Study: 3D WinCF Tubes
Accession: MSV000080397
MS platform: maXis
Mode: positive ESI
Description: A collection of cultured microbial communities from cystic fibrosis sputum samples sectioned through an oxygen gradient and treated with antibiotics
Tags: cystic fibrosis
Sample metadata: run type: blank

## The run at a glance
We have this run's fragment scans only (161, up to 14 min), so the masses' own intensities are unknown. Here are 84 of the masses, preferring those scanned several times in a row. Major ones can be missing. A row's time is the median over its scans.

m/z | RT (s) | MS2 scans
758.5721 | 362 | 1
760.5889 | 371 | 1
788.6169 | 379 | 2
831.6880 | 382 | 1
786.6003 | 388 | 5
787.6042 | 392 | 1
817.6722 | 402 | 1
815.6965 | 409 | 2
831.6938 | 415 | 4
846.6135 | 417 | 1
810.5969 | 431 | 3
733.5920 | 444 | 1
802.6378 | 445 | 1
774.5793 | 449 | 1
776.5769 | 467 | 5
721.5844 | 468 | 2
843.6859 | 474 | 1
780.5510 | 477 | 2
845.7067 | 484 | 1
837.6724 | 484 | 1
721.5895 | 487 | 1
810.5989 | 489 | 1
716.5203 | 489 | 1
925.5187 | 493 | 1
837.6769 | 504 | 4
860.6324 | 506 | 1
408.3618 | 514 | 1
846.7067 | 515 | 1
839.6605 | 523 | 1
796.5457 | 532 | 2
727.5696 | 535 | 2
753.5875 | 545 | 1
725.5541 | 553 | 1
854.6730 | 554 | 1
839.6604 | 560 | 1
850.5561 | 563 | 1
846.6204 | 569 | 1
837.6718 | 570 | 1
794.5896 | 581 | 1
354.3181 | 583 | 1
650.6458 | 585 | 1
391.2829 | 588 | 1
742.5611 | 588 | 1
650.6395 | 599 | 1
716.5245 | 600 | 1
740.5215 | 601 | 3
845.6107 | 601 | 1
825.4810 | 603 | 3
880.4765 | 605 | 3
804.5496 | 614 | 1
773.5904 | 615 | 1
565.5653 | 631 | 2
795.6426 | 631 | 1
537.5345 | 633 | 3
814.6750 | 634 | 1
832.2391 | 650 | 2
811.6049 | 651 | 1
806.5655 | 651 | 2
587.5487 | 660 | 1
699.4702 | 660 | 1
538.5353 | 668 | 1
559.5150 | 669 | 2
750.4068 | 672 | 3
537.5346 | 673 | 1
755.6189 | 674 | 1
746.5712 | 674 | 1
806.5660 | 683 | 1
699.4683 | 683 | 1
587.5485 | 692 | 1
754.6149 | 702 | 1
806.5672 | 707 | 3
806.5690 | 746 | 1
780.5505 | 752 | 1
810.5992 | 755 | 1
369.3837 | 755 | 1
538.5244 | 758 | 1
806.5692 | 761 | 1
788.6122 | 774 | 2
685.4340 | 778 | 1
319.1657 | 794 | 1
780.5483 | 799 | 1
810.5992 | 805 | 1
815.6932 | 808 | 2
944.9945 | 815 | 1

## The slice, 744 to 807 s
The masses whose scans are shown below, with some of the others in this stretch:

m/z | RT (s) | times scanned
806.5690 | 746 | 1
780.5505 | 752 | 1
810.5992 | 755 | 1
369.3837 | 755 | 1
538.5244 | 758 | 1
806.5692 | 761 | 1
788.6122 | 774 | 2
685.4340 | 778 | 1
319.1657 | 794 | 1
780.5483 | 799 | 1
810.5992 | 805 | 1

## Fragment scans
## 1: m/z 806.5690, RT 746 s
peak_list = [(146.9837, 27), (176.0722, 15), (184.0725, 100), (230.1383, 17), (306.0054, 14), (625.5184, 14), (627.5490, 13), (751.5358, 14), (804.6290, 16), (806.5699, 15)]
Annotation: Assigned ions: 230.1383 C11H20NO4+, 146.9837 C4H4O4P+. Ion formula probably C46H81NO8P+. Class: Glycerophospholipids.

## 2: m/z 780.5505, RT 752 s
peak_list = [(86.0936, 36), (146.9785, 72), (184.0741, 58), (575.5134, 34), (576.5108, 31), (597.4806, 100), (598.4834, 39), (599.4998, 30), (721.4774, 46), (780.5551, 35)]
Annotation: Ion formula probably C42H80NNaO8P+.

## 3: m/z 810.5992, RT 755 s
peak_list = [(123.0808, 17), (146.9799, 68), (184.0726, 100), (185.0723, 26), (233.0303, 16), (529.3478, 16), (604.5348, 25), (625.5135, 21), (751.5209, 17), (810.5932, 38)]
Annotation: Probably PC 38:4, C46H84NO8P, as [M+H]+.

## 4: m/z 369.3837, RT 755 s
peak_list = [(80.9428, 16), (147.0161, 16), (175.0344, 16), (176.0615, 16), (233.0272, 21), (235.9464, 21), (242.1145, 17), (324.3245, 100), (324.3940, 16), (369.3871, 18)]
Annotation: Ion formula probably C23H49N2O+.

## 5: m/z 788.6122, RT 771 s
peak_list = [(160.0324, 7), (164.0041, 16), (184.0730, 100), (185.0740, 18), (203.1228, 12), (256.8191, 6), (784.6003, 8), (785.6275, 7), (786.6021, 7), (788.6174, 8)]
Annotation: Level 3: PC 36:1 | C44H86NO8P | [M+H]+.

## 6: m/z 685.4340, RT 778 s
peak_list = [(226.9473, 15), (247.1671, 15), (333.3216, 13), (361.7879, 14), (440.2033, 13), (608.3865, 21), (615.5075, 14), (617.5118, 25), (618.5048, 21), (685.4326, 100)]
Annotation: Composition C42H63NaO4P+; not identified further. This ion alone may not settle the call. Some main peaks are unassigned, so the spectrum may be mixed.

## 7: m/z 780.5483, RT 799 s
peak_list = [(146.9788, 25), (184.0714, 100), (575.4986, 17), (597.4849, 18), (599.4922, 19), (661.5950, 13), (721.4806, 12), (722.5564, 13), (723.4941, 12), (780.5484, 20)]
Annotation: Probably PC 36:5, C44H78NO8P, as [M+H]+.

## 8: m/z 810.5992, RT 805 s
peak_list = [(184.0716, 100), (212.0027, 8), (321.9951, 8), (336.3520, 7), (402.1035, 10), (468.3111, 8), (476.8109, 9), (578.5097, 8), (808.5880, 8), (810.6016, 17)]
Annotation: C46H85NO8P+; most likely C46H84NO8P as [M+H]+. No structure assigned. Class: Glycerophospholipids.

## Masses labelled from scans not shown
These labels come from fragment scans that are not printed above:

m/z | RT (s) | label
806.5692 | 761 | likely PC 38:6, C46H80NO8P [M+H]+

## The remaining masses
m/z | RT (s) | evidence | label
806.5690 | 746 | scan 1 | tentatively C46H81NO8P+
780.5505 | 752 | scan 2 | tentatively C42H80NNaO8P+
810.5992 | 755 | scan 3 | likely PC 38:4, C46H84NO8P [M+H]+
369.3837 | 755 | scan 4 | tentatively C23H49N2O+
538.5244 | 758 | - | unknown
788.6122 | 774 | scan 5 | PC 36:1, C44H86NO8P [M+H]+
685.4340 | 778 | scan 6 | probably C42H63NaO4P+ (the spectrum may be mixed)
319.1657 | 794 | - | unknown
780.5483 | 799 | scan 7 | likely PC 36:5, C44H78NO8P [M+H]+
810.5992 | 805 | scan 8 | probably C46H84NO8P [M+H]+